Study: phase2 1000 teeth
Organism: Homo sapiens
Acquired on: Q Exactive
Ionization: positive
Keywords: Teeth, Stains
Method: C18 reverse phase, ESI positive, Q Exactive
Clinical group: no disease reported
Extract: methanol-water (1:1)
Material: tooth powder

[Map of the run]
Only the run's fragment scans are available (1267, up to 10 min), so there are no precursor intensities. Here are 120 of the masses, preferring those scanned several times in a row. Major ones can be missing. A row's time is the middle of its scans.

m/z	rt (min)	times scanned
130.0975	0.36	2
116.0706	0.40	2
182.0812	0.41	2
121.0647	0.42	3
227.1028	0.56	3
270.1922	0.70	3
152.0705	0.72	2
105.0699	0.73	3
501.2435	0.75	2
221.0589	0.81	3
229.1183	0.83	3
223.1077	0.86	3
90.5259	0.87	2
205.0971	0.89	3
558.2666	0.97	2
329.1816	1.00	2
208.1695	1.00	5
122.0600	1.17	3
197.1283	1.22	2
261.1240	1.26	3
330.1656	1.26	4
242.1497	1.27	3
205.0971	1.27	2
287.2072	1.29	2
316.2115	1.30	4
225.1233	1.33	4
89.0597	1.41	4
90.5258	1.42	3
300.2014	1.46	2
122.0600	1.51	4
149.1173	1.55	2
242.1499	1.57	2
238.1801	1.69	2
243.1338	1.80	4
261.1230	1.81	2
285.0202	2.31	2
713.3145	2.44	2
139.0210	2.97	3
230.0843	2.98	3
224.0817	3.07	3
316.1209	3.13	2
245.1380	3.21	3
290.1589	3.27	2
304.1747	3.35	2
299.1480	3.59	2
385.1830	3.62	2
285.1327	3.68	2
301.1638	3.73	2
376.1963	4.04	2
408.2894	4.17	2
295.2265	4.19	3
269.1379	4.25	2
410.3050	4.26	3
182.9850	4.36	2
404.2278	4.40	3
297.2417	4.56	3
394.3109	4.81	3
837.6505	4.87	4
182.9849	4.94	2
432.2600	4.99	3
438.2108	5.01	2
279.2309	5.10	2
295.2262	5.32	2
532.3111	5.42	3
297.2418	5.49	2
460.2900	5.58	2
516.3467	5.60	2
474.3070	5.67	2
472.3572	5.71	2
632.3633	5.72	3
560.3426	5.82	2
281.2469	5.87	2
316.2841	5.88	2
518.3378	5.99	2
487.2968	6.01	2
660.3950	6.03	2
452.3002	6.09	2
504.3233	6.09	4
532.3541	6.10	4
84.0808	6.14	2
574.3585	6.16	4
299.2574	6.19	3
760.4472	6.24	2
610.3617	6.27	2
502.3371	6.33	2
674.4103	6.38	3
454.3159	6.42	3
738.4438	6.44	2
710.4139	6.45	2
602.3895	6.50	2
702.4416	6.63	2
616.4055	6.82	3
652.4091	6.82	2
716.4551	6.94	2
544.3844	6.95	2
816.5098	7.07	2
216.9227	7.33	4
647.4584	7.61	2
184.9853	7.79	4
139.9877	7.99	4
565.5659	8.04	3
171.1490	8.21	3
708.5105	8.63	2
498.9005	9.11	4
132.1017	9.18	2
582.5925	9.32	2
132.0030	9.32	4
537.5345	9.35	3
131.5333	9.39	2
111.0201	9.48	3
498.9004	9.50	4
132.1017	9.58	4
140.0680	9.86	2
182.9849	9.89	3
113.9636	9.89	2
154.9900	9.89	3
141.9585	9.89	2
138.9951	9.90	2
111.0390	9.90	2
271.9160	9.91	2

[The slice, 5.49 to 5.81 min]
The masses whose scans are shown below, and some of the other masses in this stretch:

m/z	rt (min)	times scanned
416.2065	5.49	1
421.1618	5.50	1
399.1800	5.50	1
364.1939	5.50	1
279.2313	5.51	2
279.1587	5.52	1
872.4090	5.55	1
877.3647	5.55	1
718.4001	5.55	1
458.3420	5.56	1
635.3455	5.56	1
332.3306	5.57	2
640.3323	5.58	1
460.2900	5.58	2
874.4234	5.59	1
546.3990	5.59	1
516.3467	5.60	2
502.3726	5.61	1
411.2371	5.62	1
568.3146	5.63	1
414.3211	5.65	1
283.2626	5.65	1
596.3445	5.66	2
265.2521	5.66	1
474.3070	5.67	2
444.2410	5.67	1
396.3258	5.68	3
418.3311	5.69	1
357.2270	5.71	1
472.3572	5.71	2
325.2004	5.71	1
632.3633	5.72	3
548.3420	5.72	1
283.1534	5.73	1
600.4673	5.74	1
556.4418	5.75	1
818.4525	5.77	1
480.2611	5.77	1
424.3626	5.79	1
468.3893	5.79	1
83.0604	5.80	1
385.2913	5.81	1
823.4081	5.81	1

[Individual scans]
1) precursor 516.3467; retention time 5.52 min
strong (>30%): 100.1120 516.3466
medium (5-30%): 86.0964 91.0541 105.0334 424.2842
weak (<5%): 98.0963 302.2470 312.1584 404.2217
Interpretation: Tentative composition C34H46NO3+.
Chance of each structure for C34H47NO4 [M+H-H2O]+: 35% Celivarone, CCCCc1oc2ccc(C(=O)OC(C)C)cc2c1C(=O)c1ccc(CCCN(CCCC)CCCC)cc1; 65% other
Fragment ions: 86.0964: C5H12N+; 91.0541: C7H7+; 100.1120: C6H14N+; 105.0334: C7H5O+; 404.2217: C26H30NO3+; 424.2842: C27H38NO3+ (C7H8 lost); 516.3466: C34H46NO3+ (precursor)

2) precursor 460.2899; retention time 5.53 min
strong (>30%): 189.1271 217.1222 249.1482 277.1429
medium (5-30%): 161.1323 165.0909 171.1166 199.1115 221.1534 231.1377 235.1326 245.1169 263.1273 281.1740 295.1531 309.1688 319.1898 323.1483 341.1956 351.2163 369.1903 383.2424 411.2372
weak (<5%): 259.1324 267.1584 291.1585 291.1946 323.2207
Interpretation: Likely formula C23H38O8 ([M+NH4]+, ion C23H42NO8+).
Fragment ions: 161.1323: C12H17+; 165.0909: C10H13O2+; 171.1166: C13H15+; 189.1271: C13H17O+; 199.1115: C14H15O+; 217.1222: C14H17O2+; 221.1534: C14H21O2+; 231.1377: C15H19O2+; 235.1326: C14H19O3+; 245.1169: C15H17O3+; 249.1482: C15H21O3+; 281.1740: C16H25O4+; 323.2207: C19H31O4+; 341.1956: C18H29O6+; 351.2163: C20H31O5+; 383.2424: C21H35O6+ (C2H7NO2 lost); 411.2372: C22H35O7+

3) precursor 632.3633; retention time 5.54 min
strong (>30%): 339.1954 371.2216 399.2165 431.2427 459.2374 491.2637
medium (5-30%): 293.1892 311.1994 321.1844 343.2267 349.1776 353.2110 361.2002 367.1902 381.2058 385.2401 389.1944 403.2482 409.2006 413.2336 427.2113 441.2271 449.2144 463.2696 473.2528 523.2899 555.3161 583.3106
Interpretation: Ion formula C31H54NO12+; adduct and structure open. A better scan would help confirm this. Some main peaks are unassigned, so the spectrum may be mixed.

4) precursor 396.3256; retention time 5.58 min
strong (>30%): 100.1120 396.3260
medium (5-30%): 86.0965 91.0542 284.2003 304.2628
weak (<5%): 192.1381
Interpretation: Likely formula C27H42NO ([M]+, ion C27H42NO+).
Chance of each structure for C27H42NO [M]+: 50% CC[N+](CC)(CCOc1ccc(C(C)(C)CC(C)(C)C)cc1)Cc1ccccc1; 23% octafonium, CC[N+](CC)(CCOc1ccc(CC(C)(C)CC(C)C)cc1)Cc1ccccc1; 27% other
Fragment ions: 86.0965: C5H12N+; 91.0542: C7H7+; 100.1120: C6H14N+; 192.1381: C12H18NO+; 284.2003: C19H26NO+; 304.2628: C20H34NO+ (C7H8 lost); 396.3260: C27H42NO+ (precursor)

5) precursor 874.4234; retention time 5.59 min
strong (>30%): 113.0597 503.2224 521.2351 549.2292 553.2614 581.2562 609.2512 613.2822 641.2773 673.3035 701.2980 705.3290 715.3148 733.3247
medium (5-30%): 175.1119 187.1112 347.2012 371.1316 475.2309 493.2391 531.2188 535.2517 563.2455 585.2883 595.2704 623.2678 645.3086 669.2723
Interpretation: Small ions: 113.0597 C6H9O2+.

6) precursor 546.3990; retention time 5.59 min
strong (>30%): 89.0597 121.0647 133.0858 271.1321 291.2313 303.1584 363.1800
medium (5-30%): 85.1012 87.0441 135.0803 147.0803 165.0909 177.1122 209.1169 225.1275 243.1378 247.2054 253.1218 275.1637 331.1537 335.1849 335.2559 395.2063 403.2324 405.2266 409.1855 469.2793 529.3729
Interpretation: Likely formula C29H52O8 ([M+NH4]+, ion C29H56NO8+).
Chance of each structure for C29H52O8 [M+NH4]+: 44% CCCCCCCCCc1ccc(OCCOCCOCCOCCOCCOCCOCCO)cc1; 15% CCCCCCC(C)(C)c1ccc(OCCOCCOCCOCCOCCOCCOCCO)cc1; 7% CCCCCCCCCc1ccccc1OCCOCCOCCOCCOCCOCCOCCO; 4% CCC(C)CCC(CC)c1ccc(OCCOCCOCCOCCOCCOCCOCCO)cc1; 30% other
Fragment ions: 85.1012: C6H13+; 87.0441: C4H7O2+; 121.0647: C8H9O+; 135.0803: C9H11O+; 147.0803: C10H11O+; 165.0909: C10H13O2+; 209.1169: C12H17O3+; 225.1275: C16H17O+; 243.1378: C16H19O2+; 247.2054: C17H27O+; 253.1218: C17H17O2+; 271.1321: C17H19O3+; 275.1637: C17H23O3+; 291.2313: C19H31O2+; 403.2324: C20H35O8+; 529.3729: C29H53O8+ (NH3 lost)

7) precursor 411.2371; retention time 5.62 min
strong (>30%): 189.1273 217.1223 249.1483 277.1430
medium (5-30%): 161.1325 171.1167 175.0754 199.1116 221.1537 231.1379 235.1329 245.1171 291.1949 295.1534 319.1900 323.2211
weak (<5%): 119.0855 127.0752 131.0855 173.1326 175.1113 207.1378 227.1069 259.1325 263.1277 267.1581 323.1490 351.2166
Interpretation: Likely formula C22H34O7 ([M+H]+, ion C22H35O7+).
Fragment ions: 161.1325: C12H17+; 171.1167: C13H15+; 175.0754: C11H11O2+; 189.1273: C13H17O+; 199.1116: C14H15O+; 217.1223: C14H17O2+; 221.1537: C14H21O2+; 231.1379: C15H19O2+; 235.1329: C14H19O3+; 249.1483: C15H21O3+; 263.1277: C15H19O4+; 277.1430: C16H21O4+; 291.1949: C18H27O3+; 295.1534: C16H23O5+; 319.1900: C19H27O4+ (C3H8O3 lost); 323.2211: C19H31O4+ (C3H4O3 lost)

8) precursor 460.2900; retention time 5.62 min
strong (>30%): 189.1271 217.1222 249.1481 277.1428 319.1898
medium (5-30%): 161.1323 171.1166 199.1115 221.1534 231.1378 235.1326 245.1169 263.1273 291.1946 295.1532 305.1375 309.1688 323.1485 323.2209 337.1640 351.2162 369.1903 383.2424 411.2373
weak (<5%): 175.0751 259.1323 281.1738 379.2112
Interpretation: Likely formula C23H38O8 ([M+NH4]+, ion C23H42NO8+).
Fragment ions: 161.1323: C12H17+; 171.1166: C13H15+; 189.1271: C13H17O+; 199.1115: C14H15O+; 217.1222: C14H17O2+; 221.1534: C14H21O2+; 231.1378: C15H19O2+; 235.1326: C14H19O3+; 245.1169: C15H17O3+; 249.1481: C15H21O3+; 281.1738: C16H25O4+; 323.2209: C19H31O4+; 351.2162: C20H31O5+; 379.2112: C21H31O6+; 383.2424: C21H35O6+ (C2H7NO2 lost); 411.2373: C22H35O7+

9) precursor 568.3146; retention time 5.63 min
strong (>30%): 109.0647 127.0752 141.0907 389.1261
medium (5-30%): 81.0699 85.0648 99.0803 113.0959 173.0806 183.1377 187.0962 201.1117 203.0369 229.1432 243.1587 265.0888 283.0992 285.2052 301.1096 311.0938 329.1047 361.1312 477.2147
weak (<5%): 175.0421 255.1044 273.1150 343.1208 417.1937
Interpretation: Small ions: 127.0752 C7H11O2+, 113.0959 C7H13O+, 109.0647 C7H9O+, 99.0803 C6H11O+, 85.0648 C5H9O+, 81.0699 C6H9+.

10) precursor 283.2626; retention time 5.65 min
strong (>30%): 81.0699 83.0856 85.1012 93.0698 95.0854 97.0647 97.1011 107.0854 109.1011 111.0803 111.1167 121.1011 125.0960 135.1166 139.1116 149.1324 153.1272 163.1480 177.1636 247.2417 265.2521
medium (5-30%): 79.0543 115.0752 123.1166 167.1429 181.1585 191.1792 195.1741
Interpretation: Ion formula C18H35O2+; adduct and structure open.
Fragment ions: 79.0543: C6H7+; 81.0699: C6H9+; 83.0856: C6H11+; 85.1012: C6H13+; 93.0698: C7H9+; 95.0854: C7H11+; 97.0647: C6H9O+; 97.1011: C7H13+; 107.0854: C8H11+; 109.1011: C8H13+; 111.0803: C7H11O+; 111.1167: C8H15+; 115.0752: C6H11O2+; 121.1011: C9H13+; 123.1166: C9H15+; 125.0960: C8H13O+; 135.1166: C10H15+; 139.1116: C9H15O+; 149.1324: C11H17+; 153.1272: C10H17O+; 167.1429: C11H19O+; 181.1585: C12H21O+; 195.1741: C13H23O+ (C5H12O lost); 247.2417: C18H31+ (2 H2O lost); 265.2521: C18H33O+ (H2O lost)

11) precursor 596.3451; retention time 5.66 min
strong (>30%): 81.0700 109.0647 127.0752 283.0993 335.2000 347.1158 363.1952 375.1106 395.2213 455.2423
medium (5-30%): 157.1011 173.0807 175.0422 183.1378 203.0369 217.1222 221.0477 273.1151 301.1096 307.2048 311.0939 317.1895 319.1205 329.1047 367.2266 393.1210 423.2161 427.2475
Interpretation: Small ions: 157.1011 C12H13+, 127.0752 C7H11O2+, 109.0647 C7H9O+, 81.0700 C6H9+.

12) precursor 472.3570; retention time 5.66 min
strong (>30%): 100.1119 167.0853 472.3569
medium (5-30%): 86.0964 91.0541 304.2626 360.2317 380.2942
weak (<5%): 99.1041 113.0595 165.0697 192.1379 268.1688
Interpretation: Formula only (level 4): C33H45NO, [M+H]+.
Fragment ions: 86.0964: C5H12N+; 91.0541: C7H7+; 100.1119: C6H14N+; 167.0853: C13H11+; 268.1688: C18H22NO+; 304.2626: C20H34NO+; 360.2317: C25H30NO+; 380.2942: C26H38NO+ (C7H8 lost); 472.3569: C33H46NO+ (precursor)

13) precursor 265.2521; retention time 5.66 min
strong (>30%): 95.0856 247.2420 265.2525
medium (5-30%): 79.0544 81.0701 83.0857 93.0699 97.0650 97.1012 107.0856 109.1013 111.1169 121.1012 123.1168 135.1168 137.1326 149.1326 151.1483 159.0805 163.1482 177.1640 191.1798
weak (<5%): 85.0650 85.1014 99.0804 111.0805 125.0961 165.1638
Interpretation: Ion formula C18H33O+; adduct and structure open. Class: Fatty Acyls.
Fragment ions: 79.0544: C6H7+; 81.0701: C6H9+; 83.0857: C6H11+; 85.0650: C5H9O+; 85.1014: C6H13+; 93.0699: C7H9+; 95.0856: C7H11+; 97.0650: C6H9O+; 97.1012: C7H13+; 99.0804: C6H11O+; 107.0856: C8H11+; 109.1013: C8H13+; 111.0805: C7H11O+; 111.1169: C8H15+; 121.1012: C9H13+; 123.1168: C9H15+; 125.0961: C8H13O+; 135.1168: C10H15+; 137.1326: C10H17+; 149.1326: C11H17+; 151.1483: C11H19+; 163.1482: C12H19+; 165.1638: C12H21+; 177.1640: C13H21+ (C5H12O lost); 191.1798: C14H23+ (C4H10O lost); 247.2420: C18H31+ (H2O lost); 265.2525: C18H33O+ (precursor)

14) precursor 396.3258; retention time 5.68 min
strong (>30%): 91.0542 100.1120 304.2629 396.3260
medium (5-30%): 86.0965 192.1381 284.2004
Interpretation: Likely formula C27H42NO ([M]+, ion C27H42NO+). Class: Benzene and substituted derivatives.
Chance of each structure for C27H42NO [M]+: 50% CC[N+](CC)(CCOc1ccc(C(C)(C)CC(C)(C)C)cc1)Cc1ccccc1; 23% octafonium, CC[N+](CC)(CCOc1ccc(CC(C)(C)CC(C)C)cc1)Cc1ccccc1; 27% other
Fragment ions: 86.0965: C5H12N+; 91.0542: C7H7+; 100.1120: C6H14N+; 192.1381: C12H18NO+; 284.2004: C19H26NO+; 304.2629: C20H34NO+ (C7H8 lost); 396.3260: C27H42NO+ (precursor)

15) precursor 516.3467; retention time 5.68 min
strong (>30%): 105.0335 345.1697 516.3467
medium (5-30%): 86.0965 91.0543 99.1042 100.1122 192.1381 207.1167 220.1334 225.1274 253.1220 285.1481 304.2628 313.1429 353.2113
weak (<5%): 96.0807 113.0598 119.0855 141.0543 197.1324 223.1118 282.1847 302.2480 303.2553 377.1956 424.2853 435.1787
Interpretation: Small ions: 100.1122 C6H14N+, 91.0543 C7H7+, 86.0965 C5H12N+.

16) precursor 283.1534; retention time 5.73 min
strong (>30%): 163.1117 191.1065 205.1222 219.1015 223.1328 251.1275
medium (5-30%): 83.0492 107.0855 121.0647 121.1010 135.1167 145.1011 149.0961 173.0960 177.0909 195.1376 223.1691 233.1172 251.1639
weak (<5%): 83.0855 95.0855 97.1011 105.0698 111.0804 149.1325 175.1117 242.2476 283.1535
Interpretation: Ion formula C15H23O5+; adduct and structure open.
Fragment ions: 83.0492: C5H7O+; 105.0698: C8H9+; 107.0855: C8H11+; 111.0804: C7H11O+; 121.0647: C8H9O+; 121.1010: C9H13+; 135.1167: C10H15+; 145.1011: C11H13+; 149.0961: C10H13O+; 149.1325: C11H17+; 163.1117: C11H15O+; 173.0960: C12H13O+; 177.0909: C11H13O2+; 191.1065: C12H15O2+ (C3H8O3 lost); 195.1376: C12H19O2+ (C3H4O3 lost); 205.1222: C13H17O2+ (C2H6O3 lost); 219.1015: C13H15O3+; 223.1328: C13H19O3+ (C2H4O2 lost); 233.1172: C14H17O3+; 251.1275: C14H19O4+ (CH4O lost); 283.1535: C15H23O5+ (precursor)

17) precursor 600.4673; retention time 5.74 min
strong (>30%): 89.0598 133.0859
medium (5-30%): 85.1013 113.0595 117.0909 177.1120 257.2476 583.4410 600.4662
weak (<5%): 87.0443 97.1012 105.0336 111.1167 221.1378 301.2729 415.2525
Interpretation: Likely formula C30H62O10 ([M+NH4]+, ion C30H66NO10+). Class: Organooxygen compounds.
Chance of each structure for C30H62O10 [M+NH4]+: 51% CCCCCCCCCCOCC(C)OCC(C)OCCOCCOCCOCCOCCOCCOCCO; 3% Polidocanol, CCCCCCCCCCCCOCCOCCOCCOCCOCCOCCOCCOCCOCCO; 46% other
Fragment ions: 85.1013: C6H13+; 87.0443: C4H7O2+; 89.0598: C4H9O2+; 97.1012: C7H13+; 105.0336: C7H5O+; 113.0595: C6H9O2+; 117.0909: C6H13O2+; 133.0859: C6H13O3+; 177.1120: C8H17O4+; 257.2476: C16H33O2+; 301.2729: C18H37O3+; 415.2525: C18H39O10+; 583.4410: C30H63O10+ (NH3 lost); 600.4662: C30H66NO10+ (precursor)

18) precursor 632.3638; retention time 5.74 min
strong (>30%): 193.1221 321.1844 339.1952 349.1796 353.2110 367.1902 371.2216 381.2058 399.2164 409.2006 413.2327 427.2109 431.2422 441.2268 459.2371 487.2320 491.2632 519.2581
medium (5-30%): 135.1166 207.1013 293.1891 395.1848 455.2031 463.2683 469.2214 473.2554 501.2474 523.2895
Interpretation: Small ions: 135.1166 C10H15+.

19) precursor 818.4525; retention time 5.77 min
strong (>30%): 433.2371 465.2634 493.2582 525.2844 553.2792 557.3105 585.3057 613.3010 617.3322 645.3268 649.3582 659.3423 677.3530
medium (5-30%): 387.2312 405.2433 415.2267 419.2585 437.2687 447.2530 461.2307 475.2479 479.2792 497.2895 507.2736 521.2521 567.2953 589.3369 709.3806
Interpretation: Tentative composition C40H68NO16+. Another ion of the same compound would help confirm this.

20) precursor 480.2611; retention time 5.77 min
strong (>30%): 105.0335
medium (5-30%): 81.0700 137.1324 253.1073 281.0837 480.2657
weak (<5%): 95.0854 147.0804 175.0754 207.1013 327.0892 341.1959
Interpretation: Small ions: 137.1324 C10H17+, 81.0700 C6H9+. Tentative formulas, best first: C22H42NO8S+, score 0.13.

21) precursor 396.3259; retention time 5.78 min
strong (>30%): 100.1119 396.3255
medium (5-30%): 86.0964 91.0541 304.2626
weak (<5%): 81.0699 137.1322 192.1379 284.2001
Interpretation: Likely formula C27H42NO ([M]+, ion C27H42NO+). Class: Benzene and substituted derivatives.
Chance of each structure for C27H42NO [M]+: 50% CC[N+](CC)(CCOc1ccc(C(C)(C)CC(C)(C)C)cc1)Cc1ccccc1; 23% octafonium, CC[N+](CC)(CCOc1ccc(CC(C)(C)CC(C)C)cc1)Cc1ccccc1; 27% other
Fragment ions: 86.0964: C5H12N+; 91.0541: C7H7+; 100.1119: C6H14N+; 192.1379: C12H18NO+; 284.2001: C19H26NO+; 304.2626: C20H34NO+ (C7H8 lost); 396.3255: C27H42NO+ (precursor)

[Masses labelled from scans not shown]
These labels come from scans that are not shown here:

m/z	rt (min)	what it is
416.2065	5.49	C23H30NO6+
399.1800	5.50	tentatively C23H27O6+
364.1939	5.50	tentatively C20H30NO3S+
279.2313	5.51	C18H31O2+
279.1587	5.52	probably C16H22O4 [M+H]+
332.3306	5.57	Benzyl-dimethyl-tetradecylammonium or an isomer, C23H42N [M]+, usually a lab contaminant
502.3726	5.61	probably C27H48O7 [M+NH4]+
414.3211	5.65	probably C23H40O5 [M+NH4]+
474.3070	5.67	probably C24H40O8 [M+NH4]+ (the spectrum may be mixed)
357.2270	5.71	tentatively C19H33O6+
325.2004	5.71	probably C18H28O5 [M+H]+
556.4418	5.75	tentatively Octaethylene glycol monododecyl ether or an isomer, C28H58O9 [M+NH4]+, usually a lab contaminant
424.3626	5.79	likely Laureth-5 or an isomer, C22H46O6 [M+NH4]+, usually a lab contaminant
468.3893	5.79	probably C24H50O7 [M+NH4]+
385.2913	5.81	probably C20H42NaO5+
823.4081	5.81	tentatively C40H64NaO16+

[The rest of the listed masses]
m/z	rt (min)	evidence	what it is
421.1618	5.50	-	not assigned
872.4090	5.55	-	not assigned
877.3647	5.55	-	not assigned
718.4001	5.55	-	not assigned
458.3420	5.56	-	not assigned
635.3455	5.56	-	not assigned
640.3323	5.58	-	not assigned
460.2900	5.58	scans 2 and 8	probably C23H38O8 [M+NH4]+
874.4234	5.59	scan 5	not assigned
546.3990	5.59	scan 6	probably C29H52O8 [M+NH4]+
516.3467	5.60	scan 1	tentatively C34H46NO3+
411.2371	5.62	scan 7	probably C22H34O7 [M+H]+
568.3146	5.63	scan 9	not assigned
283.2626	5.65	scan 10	C18H35O2+
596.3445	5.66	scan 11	not assigned
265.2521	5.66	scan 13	C18H33O+
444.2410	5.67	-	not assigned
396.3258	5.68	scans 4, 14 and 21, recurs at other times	probably C27H42NO [M]+ (perhaps background, or a peak's tail)
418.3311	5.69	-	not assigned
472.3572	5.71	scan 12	probably C33H45NO [M+H]+
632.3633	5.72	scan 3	probably C31H54NO12+ (the spectrum may be mixed)
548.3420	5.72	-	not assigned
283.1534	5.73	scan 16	C15H23O5+
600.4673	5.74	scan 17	probably C30H62O10 [M+NH4]+
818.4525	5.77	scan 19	tentatively C40H68NO16+
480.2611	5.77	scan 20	not assigned
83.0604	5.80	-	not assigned